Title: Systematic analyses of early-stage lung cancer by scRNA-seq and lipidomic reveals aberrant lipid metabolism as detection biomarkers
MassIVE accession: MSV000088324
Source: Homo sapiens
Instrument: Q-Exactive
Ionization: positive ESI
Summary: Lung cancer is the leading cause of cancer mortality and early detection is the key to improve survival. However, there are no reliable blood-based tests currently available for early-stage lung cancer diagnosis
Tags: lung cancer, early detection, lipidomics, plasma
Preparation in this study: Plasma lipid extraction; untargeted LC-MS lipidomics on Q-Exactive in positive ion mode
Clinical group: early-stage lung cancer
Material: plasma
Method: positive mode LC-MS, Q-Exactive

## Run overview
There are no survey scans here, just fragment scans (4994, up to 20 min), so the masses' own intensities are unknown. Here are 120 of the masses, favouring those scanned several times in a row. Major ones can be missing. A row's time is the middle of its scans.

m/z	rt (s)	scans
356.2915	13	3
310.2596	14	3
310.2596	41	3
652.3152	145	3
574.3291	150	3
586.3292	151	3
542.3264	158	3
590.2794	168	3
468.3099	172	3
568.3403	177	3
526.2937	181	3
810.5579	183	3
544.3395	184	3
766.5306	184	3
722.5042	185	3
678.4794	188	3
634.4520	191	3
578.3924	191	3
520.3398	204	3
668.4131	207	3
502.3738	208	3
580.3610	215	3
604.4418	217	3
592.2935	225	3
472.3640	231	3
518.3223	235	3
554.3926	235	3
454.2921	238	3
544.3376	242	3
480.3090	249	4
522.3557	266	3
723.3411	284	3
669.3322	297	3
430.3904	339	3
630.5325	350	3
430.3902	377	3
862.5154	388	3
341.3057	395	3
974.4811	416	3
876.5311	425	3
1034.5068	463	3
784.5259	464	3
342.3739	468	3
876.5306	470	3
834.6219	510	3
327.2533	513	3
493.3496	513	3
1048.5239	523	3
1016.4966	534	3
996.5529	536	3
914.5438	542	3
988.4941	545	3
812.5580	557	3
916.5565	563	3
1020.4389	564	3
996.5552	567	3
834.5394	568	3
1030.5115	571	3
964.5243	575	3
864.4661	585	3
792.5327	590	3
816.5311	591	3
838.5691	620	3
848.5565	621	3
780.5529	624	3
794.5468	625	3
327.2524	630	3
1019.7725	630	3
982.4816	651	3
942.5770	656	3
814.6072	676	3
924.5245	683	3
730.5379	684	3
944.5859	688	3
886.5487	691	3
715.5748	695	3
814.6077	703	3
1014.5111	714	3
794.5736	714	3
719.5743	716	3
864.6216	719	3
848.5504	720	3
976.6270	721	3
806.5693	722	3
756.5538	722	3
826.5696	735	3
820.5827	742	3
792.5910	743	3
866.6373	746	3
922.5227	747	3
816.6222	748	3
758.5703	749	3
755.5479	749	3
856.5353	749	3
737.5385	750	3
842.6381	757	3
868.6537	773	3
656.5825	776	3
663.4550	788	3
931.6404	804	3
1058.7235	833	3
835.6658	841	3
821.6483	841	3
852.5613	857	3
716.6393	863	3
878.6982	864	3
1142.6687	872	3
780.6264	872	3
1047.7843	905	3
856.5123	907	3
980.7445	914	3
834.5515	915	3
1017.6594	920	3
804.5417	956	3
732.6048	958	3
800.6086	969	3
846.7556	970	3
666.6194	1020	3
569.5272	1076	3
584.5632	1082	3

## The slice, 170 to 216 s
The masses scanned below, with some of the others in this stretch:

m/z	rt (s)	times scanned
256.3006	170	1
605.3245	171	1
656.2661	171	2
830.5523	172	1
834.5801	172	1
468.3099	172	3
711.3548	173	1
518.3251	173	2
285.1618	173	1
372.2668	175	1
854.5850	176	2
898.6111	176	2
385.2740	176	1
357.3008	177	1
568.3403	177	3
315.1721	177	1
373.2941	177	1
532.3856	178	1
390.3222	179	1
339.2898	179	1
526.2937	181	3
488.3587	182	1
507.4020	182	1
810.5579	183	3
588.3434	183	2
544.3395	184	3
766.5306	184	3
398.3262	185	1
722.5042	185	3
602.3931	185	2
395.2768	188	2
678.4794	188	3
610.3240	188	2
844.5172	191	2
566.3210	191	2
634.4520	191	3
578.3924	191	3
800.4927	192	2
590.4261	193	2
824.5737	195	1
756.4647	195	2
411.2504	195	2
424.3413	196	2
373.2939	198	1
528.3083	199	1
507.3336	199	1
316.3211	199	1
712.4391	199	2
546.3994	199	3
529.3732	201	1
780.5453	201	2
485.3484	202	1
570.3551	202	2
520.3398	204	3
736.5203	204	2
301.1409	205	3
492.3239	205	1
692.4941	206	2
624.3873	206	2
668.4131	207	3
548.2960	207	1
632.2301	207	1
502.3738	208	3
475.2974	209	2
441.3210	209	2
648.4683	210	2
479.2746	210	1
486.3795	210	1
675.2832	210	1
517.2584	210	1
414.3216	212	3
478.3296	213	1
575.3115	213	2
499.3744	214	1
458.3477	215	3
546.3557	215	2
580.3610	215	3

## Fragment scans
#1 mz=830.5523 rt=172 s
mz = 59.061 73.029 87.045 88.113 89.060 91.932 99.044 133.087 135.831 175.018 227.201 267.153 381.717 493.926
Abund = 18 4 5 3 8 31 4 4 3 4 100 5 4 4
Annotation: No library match. No formula scored well. Small ions: 89.060 C4H9O2+, 59.061 C2H7N2+.

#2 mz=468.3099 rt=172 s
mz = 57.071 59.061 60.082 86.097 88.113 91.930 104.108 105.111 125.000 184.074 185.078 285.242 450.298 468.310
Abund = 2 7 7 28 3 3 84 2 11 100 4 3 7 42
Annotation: Fragments are those of a lysophosphatidylcholine. Mass fits LPC 14:0, C22H46NO7P, as [M+H]+.
Peak formulas, by exact mass: 60.082: C3H10N+; 86.097: C5H12N+; 104.108: C5H14NO+; 125.000: C2H6O4P+; 450.298: C22H45NO6P+ (loss of H2O); 468.310: C22H47NO7P+ (precursor)

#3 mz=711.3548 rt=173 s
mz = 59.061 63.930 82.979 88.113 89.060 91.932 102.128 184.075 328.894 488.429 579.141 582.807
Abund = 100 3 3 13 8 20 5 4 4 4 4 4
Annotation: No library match. No formula scored well. Small ions: 89.060 C4H9O2+, 88.113 C5H14N+, 59.061 C2H7N2+.

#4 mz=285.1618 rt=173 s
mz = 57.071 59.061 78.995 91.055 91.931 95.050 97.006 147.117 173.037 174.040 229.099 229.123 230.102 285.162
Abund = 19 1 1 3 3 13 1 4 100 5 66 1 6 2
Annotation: Ion C15H26O3P+, likely [M+H]+ of C15H25O3P; structure open. Estimated probability 0.98.
Peak formulas, by exact mass: 57.071: C4H9+; 173.037: C7H10O3P+ (loss of C8H16); 229.099: C11H18O3P+ (loss of C4H8); 285.162: C15H26O3P+ (precursor)
Candidates for C15H25O3P [M+H]+, with the chance of each: (2,4-ditert-butylphenoxy)-methylphosphinic acid, CC(C)(C)c1ccc(OP(C)(=O)O)c(C(C)(C)C)c1: 32%; (2,4-ditert-butylphenyl) methyl hydrogen phosphite, COP(O)Oc1ccc(C(C)(C)C)cc1C(C)(C)C: 18%; other: 50%

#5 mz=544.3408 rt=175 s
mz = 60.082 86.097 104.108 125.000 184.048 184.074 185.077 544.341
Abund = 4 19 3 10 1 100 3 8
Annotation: lysophosphatidylcholine; LPC 20:4; C28H50NO7P; [M+H]+.
Peak formulas, by exact mass: 60.082: C3H10N+; 86.097: C5H12N+; 125.000: C2H6O4P+; 544.341: C28H51NO7P+ (precursor)

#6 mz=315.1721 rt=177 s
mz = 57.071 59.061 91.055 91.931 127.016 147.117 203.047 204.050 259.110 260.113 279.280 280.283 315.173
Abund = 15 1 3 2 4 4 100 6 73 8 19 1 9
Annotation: Ion C16H28O4P+, likely [M+H]+ of C16H27O4P; structure open. Estimated probability 1.00.
Peak formulas, by exact mass: 57.071: C4H9+; 127.016: C2H8O4P+ (loss of C14H20); 147.117: C11H15+ (loss of C5H13O4P); 203.047: C8H12O4P+ (loss of C8H16); 259.110: C12H20O4P+ (loss of C4H8); 315.173: C16H28O4P+ (precursor)
Candidates for C16H27O4P [M+H]+, with the chance of each: COP(=O)(OC)Oc1ccc(C(C)(C)C)cc1C(C)(C)C (in silico): 19%; other: 81%

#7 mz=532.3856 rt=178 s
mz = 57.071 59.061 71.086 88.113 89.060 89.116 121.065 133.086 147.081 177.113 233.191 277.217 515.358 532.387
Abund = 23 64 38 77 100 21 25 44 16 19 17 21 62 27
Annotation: Ion formula C28H54NO8+; adduct and structure open. Estimated probability 1.00. Likely class: Benzene and substituted derivatives.
Peak formulas, by exact mass: 57.071: C4H9+; 71.086: C5H11+; 121.065: C8H9O+; 147.081: C10H11O+; 233.191: C16H25O+; 277.217: C18H29O2+; 515.358: C28H51O8+ (loss of NH3); 532.387: C28H54NO8+ (precursor)

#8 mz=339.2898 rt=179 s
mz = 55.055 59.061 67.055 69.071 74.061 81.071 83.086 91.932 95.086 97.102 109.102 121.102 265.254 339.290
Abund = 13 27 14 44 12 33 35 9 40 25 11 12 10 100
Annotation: Ion formula C21H39O3+; adduct and structure open. Estimated probability 1.00. Likely class: Glycerolipids.
Peak formulas, by exact mass: 55.055: C4H7+; 67.055: C5H7+; 69.071: C5H9+; 81.071: C6H9+; 83.086: C6H11+; 95.086: C7H11+; 97.102: C7H13+; 109.102: C8H13+; 121.102: C9H13+; 265.254: C18H33O+ (loss of C3H6O2); 339.290: C21H39O3+ (precursor)

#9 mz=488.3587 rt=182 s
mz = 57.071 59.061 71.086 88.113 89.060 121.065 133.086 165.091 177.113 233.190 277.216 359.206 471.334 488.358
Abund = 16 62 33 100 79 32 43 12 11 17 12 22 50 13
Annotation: Ion formula C26H50NO7+; adduct and structure open. Estimated probability 1.00.
Peak formulas, by exact mass: 57.071: C4H9+; 71.086: C5H11+; 121.065: C8H9O+; 165.091: C10H13O2+; 233.190: C16H25O+; 359.206: C18H31O7+ (loss of C8H19N); 471.334: C26H47O7+ (loss of NH3); 488.358: C26H50NO7+ (precursor)

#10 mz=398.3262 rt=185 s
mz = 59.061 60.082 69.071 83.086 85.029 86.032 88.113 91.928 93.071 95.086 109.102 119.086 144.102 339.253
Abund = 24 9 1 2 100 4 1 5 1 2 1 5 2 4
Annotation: acylcarnitine; CAR 16:1; C23H43NO4; [M+H]+.
Peak formulas, by exact mass: 60.082: C3H10N+; 85.029: C4H5O2+; 119.086: C9H11+

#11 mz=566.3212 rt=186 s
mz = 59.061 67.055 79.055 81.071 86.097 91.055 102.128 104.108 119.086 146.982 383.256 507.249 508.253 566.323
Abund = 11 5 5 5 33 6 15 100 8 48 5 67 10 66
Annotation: Ion formula C28H50NNaO7P+; adduct and structure open. Estimated probability 0.99.
Peak formulas, by exact mass: 67.055: C5H7+; 79.055: C6H7+; 81.071: C6H9+; 86.097: C5H12N+; 91.055: C7H7+; 102.128: C6H16N+; 104.108: C5H14NO+; 119.086: C9H11+; 146.982: C2H5NaO4P+; 507.249: C25H41NaO7P+ (loss of C3H9N); 566.323: C28H50NNaO7P+ (precursor)

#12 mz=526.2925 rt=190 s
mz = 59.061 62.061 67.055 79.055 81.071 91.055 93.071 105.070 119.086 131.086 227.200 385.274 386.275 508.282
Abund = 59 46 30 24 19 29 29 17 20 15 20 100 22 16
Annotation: [M+H]+ of LPE 22:6, C27H44NO7P (rule-based lipid annotation).
Peak formulas, by exact mass: 62.061: C2H8NO+; 67.055: C5H7+; 79.055: C6H7+; 81.071: C6H9+; 91.055: C7H7+; 93.071: C7H9+; 105.070: C8H9+; 119.086: C9H11+; 131.086: C10H11+; 227.200: C14H27O2+; 508.282: C27H43NO6P+ (loss of H2O)

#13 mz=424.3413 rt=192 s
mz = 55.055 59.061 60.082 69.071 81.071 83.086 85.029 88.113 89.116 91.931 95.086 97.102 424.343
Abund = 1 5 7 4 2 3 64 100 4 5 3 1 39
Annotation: Ion formula C25H46NO4+; adduct and structure open. Estimated probability 1.00.
Peak formulas, by exact mass: 60.082: C3H10N+; 85.029: C4H5O2+; 88.113: C5H14N+; 424.343: C25H46NO4+ (precursor)

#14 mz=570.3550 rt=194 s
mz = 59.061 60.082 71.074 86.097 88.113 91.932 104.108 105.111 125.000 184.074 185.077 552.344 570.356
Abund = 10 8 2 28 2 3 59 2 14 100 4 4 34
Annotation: Lipid: LPC 22:5 (C30H52NO7P, [M+H]+).
Peak formulas, by exact mass: 60.082: C3H10N+; 86.097: C5H12N+; 104.108: C5H14NO+; 125.000: C2H6O4P+; 552.344: C30H51NO6P+ (loss of H2O); 570.356: C30H53NO7P+ (precursor)

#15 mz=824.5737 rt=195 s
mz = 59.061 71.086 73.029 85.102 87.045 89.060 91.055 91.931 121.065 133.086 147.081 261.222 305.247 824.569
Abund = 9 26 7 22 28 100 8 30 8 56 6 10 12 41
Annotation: Ion C42H82NO14+, likely [M+NH4]+ of C42H78O14; structure open. Estimated probability 0.91.
Peak formulas, by exact mass: 71.086: C5H11+; 73.029: C3H5O2+; 85.102: C6H13+; 87.045: C4H7O2+; 89.060: C4H9O2+; 91.055: C7H7+; 121.065: C8H9O+; 133.086: C6H13O3+; 147.081: C10H11O+; 261.222: C18H29O+; 305.247: C20H33O2+; 824.569: C42H82NO14+ (precursor)
Candidates for C42H78O14 [M+NH4]+, with the chance of each: CCCCCCCCCCc1ccc(OCCOCCOCCOCCOCCOCCOCCOCCOCCOCCOCCOCCOCCO)cc1 (in silico): 13%; other: 87%

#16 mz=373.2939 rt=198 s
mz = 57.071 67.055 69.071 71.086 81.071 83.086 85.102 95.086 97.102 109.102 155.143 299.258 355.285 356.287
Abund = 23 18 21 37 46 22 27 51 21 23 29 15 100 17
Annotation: Lipid MG 18:1;O (C21H40O5, [M+H]+); chains and positions are not fixed. Estimated probability 0.91.
Peak formulas, by exact mass: 57.071: C4H9+; 67.055: C5H7+; 69.071: C5H9+; 71.086: C5H11+; 81.071: C6H9+; 83.086: C6H11+; 85.102: C6H13+; 95.086: C7H11+; 97.102: C7H13+; 109.102: C8H13+; 155.143: C10H19O+; 299.258: C18H35O3+ (loss of C3H6O2); 355.285: C21H39O4+ (loss of H2O)

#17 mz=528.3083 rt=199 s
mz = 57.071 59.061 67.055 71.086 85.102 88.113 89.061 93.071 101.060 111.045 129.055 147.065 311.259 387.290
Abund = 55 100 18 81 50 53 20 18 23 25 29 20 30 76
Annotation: Fragments are those of a lysophosphatidylethanolamine. Mass fits LPE 22:5, C27H46NO7P, as [M+H]+.
Peak formulas, by exact mass: 57.071: C4H9+; 67.055: C5H7+; 71.086: C5H11+; 85.102: C6H13+; 88.113: C5H14N+; 93.071: C7H9+; 101.060: C5H9O2+; 111.045: C6H7O2+; 129.055: C6H9O3+; 147.065: C6H11O4+; 311.259: C19H35O3+; 387.290: C25H39O3+ (loss of C2H8NO4P)

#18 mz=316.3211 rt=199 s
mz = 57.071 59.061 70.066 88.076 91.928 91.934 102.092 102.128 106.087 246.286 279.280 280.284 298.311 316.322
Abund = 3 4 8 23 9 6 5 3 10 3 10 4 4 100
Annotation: Ion formula C19H42NO2+; adduct and structure open. Estimated probability 1.00. Likely class: Fatty Acyls.
Peak formulas, by exact mass: 57.071: C4H9+; 298.311: C19H40NO+ (loss of H2O); 316.322: C19H42NO2+ (precursor)

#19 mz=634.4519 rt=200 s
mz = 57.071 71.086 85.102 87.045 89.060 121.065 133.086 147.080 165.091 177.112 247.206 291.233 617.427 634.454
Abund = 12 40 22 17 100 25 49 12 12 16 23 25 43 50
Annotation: Ion formula C33H64NO10+; adduct and structure open. Estimated probability 1.00.
Peak formulas, by exact mass: 57.071: C4H9+; 71.086: C5H11+; 85.102: C6H13+; 87.045: C4H7O2+; 89.060: C4H9O2+; 121.065: C8H9O+; 133.086: C6H13O3+; 147.080: C10H11O+; 165.091: C10H13O2+; 177.112: C8H17O4+; 247.206: C17H27O+; 291.233: C19H31O2+; 617.427: C33H61O10+ (loss of NH3); 634.454: C33H64NO10+ (precursor)

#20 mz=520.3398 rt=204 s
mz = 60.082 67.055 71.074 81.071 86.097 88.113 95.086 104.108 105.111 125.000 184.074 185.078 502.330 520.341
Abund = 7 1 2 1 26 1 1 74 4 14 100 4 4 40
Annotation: Level 3: LPC 18:2 | C26H50NO7P | [M+H]+.
Peak formulas, by exact mass: 60.082: C3H10N+; 86.097: C5H12N+; 104.108: C5H14NO+; 125.000: C2H6O4P+; 502.330: C26H49NO6P+ (loss of H2O); 520.341: C26H51NO7P+ (precursor)

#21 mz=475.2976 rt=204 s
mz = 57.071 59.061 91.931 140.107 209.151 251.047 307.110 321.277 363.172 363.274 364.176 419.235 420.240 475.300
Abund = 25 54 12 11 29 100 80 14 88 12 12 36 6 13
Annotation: Ion C28H44O4P+, likely [M+H]+ of C28H43O4P; structure open. Estimated probability 0.93.
Peak formulas, by exact mass: 57.071: C4H9+; 251.047: C12H12O4P+; 307.110: C16H20O4P+ (loss of C12H24); 363.172: C20H28O4P+ (loss of C8H16); 419.235: C24H36O4P+ (loss of C4H8); 475.300: C28H44O4P+ (precursor)
Candidates for C28H43O4P [M+H]+, with the chance of each: bis(2,4-ditert-butylphenyl) hydrogen phosphate, CC(C)(C)c1ccc(OP(=O)(O)Oc2ccc(C(C)(C)C)cc2C(C)(C)C)c(C(C)(C)C)c1: 49%; bis(3,5-ditert-butylphenyl) hydrogen phosphate, CC(C)(C)c1cc(OP(=O)(O)Oc2cc(C(C)(C)C)cc(C(C)(C)C)c2)cc(C(C)(C)C)c1: 4%; CC(C)(C)CC(C)(C)c1ccc(OP(=O)(O)Oc2ccc(C(C)(C)CC(C)(C)C)cc2)cc1: 4%; bis(2,6-ditert-butylphenyl) hydrogen phosphate, CC(C)(C)c1cccc(C(C)(C)C)c1OP(=O)(O)Oc1c(C(C)(C)C)cccc1C(C)(C)C: 3%; other: 40%

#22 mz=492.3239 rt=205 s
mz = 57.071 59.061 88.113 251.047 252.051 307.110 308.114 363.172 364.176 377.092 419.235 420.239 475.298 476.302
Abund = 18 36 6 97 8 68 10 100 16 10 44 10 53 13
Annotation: Elutes with scan 21, and the two masses fit one molecule, C28H43O4P, as [M+H]+ there and [M+NH4]+ here. Tentatively bis(2,4-ditert-butylphenyl) hydrogen phosphate, CC(C)(C)c1ccc(OP(=O)(O)Oc2ccc(C(C)(C)C)cc2C(C)(C)C)c(C(C)(C)C)c1 (C28H43O4P, [M+NH4]+). Estimated probability 0.62. Likely class: Organic phosphoric acids and derivatives.
Peak formulas, by exact mass: 57.071: C4H9+; 251.047: C12H12O4P+; 307.110: C16H20O4P+ (loss of C12H27N); 363.172: C20H28O4P+ (loss of C8H19N); 419.235: C24H36O4P+ (loss of C4H11N); 475.298: C28H44O4P+ (loss of NH3)
Candidates for C28H43O4P [M+NH4]+, with the chance of each: bis(2,4-ditert-butylphenyl) hydrogen phosphate, CC(C)(C)c1ccc(OP(=O)(O)Oc2ccc(C(C)(C)C)cc2C(C)(C)C)c(C(C)(C)C)c1: 62%; bis(2,6-ditert-butylphenyl) hydrogen phosphate, CC(C)(C)c1cccc(C(C)(C)C)c1OP(=O)(O)Oc1c(C(C)(C)C)cccc1C(C)(C)C: 4%; bis(3,5-ditert-butylphenyl) hydrogen phosphate, CC(C)(C)c1cc(OP(=O)(O)Oc2cc(C(C)(C)C)cc(C(C)(C)C)c2)cc(C(C)(C)C)c1: 3%; other: 31%

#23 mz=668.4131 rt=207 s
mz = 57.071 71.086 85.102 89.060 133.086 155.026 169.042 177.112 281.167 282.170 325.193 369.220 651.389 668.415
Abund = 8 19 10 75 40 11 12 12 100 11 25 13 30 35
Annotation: Level 3: related to the [M+NH4]+ ion of Nonoxynol-9, CCCCCCCCCc1ccc(OCCOCCOCCOCCOCCOCCOCCOCCOCCO)cc1, with +Cl -H (+33.9610 Da). Likely C33H59ClO10, observed as [M+NH4]+. The scaffold is a hypothesis.
Peak formulas, by exact mass: 57.071: C4H9+; 71.086: C5H11+; 85.102: C6H13+; 89.060: C4H9O2+; 133.086: C6H13O3+; 155.026: C8H8ClO+; 169.042: C9H10ClO+; 177.112: C8H17O4+; 281.167: C17H26ClO+; 325.193: C19H30ClO2+; 651.389: C33H60ClO10+ (loss of NH3); 668.415: C33H63ClNO10+ (precursor)

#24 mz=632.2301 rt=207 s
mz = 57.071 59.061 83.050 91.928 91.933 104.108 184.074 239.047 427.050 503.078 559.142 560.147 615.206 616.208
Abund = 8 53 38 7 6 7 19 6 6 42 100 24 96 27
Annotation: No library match. Ranked ion formulas (unconfirmed): C24H39N3NaO15+, score 0.09. Losses from the precursor: NH3 to 615.206. Small ions: 104.108 C5H14NO+, 59.061 C2H7N2+, 57.071 C4H9+.

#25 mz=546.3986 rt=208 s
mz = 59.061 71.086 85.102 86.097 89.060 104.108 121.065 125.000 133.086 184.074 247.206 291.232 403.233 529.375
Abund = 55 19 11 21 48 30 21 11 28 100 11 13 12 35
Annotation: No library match. No formula scored well. Losses from the precursor: NH3 to 529.375. Small ions: 104.108 C5H14NO+, 89.060 C4H9O2+, 86.097 C5H12N+, 85.102 C6H13+, 71.086 C5H11+, 59.061 C2H7N2+. Possible markers: 104.108 (choline), 89.060 (polyethylene glycol unit).

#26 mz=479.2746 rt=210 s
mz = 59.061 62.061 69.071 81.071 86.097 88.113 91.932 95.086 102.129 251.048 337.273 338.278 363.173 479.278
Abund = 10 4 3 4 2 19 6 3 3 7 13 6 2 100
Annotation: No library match. No formula scored well. Small ions: 102.129 C6H16N+, 95.086 C7H11+, 88.113 C5H14N+, 86.097 C5H12N+, 81.071 C6H9+, 69.071 C5H9+, 62.061 C2H8NO+, 59.061 C2H7N2+.

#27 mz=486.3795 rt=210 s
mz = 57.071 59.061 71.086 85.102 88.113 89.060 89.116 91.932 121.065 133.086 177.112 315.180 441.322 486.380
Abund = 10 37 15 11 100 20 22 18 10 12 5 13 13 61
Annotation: Best ion formula, uncertain: C27H52NO6+. Estimated probability 0.58.
Peak formulas, by exact mass: 57.071: C4H9+; 71.086: C5H11+; 85.102: C6H13+; 121.065: C8H9O+; 315.180: C16H27O6+ (loss of C11H25N); 441.322: C25H45O6+ (loss of C2H7N); 486.380: C27H52NO6+ (precursor)

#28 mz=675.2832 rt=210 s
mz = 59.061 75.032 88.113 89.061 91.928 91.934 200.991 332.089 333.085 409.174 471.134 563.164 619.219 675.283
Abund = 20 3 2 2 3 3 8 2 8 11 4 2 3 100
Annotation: Best ion formula, uncertain: C33H50NaO9P2+. This ion alone may not settle the call.

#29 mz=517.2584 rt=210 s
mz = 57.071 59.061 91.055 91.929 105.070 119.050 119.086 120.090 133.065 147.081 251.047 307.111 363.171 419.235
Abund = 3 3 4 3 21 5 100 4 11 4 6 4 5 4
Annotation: Best ion formula, uncertain: C32H37O6+. This ion alone may not settle the call. Estimated probability 0.58.
Peak formulas, by exact mass: 105.070: C8H9+; 119.050: C8H7O+; 119.086: C9H11+; 133.065: C9H9O+; 147.081: C10H11O+

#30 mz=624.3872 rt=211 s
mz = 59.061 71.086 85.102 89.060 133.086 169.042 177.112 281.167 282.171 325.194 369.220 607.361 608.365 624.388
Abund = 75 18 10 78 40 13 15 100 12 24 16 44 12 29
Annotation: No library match. Ranked ion formulas (unconfirmed): C32H54N3O9+, score 0.44. Losses from the precursor: NH3 to 607.361. Small ions: 89.060 C4H9O2+, 85.102 C6H13+, 71.086 C5H11+, 59.061 C2H7N2+. Possible markers: 89.060 (polyethylene glycol unit).

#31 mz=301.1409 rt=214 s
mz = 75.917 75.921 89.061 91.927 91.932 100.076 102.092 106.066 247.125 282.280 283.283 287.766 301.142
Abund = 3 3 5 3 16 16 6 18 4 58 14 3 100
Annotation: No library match. No formula scored well. Small ions: 106.066 C7H8N+, 89.061 C4H9O2+.

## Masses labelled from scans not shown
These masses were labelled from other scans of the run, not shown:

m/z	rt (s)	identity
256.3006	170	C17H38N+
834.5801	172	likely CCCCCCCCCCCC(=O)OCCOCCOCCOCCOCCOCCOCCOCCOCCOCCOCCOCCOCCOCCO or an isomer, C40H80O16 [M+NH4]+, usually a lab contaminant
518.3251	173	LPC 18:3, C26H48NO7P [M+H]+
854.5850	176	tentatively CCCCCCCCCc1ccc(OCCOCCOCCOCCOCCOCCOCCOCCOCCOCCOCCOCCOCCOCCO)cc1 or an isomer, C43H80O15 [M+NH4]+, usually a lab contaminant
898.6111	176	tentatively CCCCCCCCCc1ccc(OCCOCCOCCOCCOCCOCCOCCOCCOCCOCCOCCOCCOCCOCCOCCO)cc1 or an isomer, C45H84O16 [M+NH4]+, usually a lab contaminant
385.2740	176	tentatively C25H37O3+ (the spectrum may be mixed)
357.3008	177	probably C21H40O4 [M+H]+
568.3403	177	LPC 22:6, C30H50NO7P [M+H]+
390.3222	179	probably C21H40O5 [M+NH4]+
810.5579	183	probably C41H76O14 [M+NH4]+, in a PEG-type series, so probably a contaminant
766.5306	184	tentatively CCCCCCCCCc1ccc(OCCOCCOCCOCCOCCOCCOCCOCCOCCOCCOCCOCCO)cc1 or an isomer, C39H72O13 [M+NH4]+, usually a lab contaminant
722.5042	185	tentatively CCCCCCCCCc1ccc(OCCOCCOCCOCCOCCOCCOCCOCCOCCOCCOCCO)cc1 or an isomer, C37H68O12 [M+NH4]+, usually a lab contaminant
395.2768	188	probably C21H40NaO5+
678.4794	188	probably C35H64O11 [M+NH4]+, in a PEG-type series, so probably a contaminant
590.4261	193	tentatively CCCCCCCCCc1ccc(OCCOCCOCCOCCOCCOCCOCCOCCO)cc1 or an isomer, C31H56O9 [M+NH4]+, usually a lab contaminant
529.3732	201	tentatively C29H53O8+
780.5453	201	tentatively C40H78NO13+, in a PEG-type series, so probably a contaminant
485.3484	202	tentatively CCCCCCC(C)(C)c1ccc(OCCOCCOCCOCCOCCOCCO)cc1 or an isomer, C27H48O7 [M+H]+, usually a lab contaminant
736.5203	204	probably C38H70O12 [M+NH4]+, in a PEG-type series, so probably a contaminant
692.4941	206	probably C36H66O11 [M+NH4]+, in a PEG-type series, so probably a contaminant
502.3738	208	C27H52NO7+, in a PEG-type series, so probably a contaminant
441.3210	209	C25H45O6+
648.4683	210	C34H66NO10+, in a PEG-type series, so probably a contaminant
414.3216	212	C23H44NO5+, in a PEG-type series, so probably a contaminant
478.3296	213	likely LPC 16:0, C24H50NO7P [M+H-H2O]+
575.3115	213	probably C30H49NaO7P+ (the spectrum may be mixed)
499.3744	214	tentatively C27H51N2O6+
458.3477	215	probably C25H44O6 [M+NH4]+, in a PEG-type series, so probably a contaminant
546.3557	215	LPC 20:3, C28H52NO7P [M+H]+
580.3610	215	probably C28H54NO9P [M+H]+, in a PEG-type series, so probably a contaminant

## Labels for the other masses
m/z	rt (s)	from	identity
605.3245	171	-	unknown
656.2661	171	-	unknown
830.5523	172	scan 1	unknown
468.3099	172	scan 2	LPC 14:0, C22H46NO7P [M+H]+
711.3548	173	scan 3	unknown
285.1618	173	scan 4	probably C15H25O3P [M+H]+
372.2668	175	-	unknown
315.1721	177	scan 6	probably C16H27O4P [M+H]+
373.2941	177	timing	probably [M+H]+ of the molecule that gives 390.3222 (C21H40O5)
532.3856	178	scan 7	C28H54NO8+
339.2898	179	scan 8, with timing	probably [M+H-H2O]+ of the molecule that gives 357.3008 (C21H40O4)
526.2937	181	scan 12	LPE 22:6, C27H44NO7P [M+H]+
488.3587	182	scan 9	C26H50NO7+
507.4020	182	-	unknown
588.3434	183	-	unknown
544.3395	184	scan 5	LPC 20:4, C28H50NO7P [M+H]+
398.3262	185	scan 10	CAR 16:1, C23H43NO4 [M+H]+
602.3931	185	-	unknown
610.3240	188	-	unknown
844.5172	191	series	probably an ethoxylated polymer, in a series with steps of C2H4O
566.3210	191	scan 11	C28H50NNaO7P+
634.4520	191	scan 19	C33H64NO10+, in a PEG-type series, so probably a contaminant
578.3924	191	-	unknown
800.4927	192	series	probably an ethoxylated polymer, in a series with steps of C2H4O
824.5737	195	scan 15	probably C42H78O14 [M+NH4]+
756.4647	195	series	probably an ethoxylated polymer, in a series with steps of C2H4O
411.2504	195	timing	probably [M+K]+ of the molecule that gives 373.2939 (MG 18:1;O)
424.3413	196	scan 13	C25H46NO4+
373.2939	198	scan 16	MG 18:1;O, C21H40O5 [M+H]+
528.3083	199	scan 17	LPE 22:5, C27H46NO7P [M+H]+
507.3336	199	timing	probably [M+Na]+ of the molecule that gives 485.3484 (tentatively CCCCCCC(C)(C)c1ccc(OCCOCCOCCOCCOCCOCCO)cc1 or an isomer), usually a lab contaminant
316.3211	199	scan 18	C19H42NO2+
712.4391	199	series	probably an ethoxylated polymer, in a series with steps of C2H4O
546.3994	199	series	probably an ethoxylated polymer, in a series with steps of C2H4O
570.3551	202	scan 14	LPC 22:5, C30H52NO7P [M+H]+
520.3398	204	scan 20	LPC 18:2, C26H50NO7P [M+H]+
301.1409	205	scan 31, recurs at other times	unknown (perhaps background, or a peak's tail)
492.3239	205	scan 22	tentatively bis(2,4-ditert-butylphenyl) hydrogen phosphate, C28H43O4P [M+NH4]+, usually a lab contaminant
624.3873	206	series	probably an ethoxylated polymer, in a series with steps of C2H4O
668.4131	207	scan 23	probably C33H59ClO10 [M+NH4]+, in a PEG-type series, so probably a contaminant
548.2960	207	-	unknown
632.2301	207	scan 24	unknown
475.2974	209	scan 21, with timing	probably [M+H]+ of the molecule that gives 492.3239 (C28H43O4P), usually a lab contaminant
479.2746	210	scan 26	unknown
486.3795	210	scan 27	tentatively C27H52NO6+
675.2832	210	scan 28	tentatively C33H50NaO9P2+
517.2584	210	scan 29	tentatively C32H37O6+

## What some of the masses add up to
- At 177 s, 2 masses probably come from one molecule, C21H40O4: 357.3008 [M+H]+ and 339.2898 [M+H-H2O]+.
- At 179 s, 2 masses probably come from one molecule, C21H40O5: 390.3222 [M+NH4]+ and 373.2941 [M+H]+.
- At 198 s, 2 masses probably come from one molecule, MG 18:1;O (C21H40O5): 373.2939 [M+H]+ and 411.2504 [M+K]+.
- At 202 s, 2 masses probably come from one molecule, tentatively CCCCCCC(C)(C)c1ccc(OCCOCCOCCOCCOCCOCCO)cc1 or an isomer (C27H48O7), usually a lab contaminant: 485.3484 [M+H]+ and 507.3336 [M+Na]+.
- At 205 s, 2 masses probably come from one molecule, tentatively bis(2,4-ditert-butylphenyl) hydrogen phosphate (C28H43O4P), usually a lab contaminant: 492.3239 [M+NH4]+ and 475.2974 [M+H]+.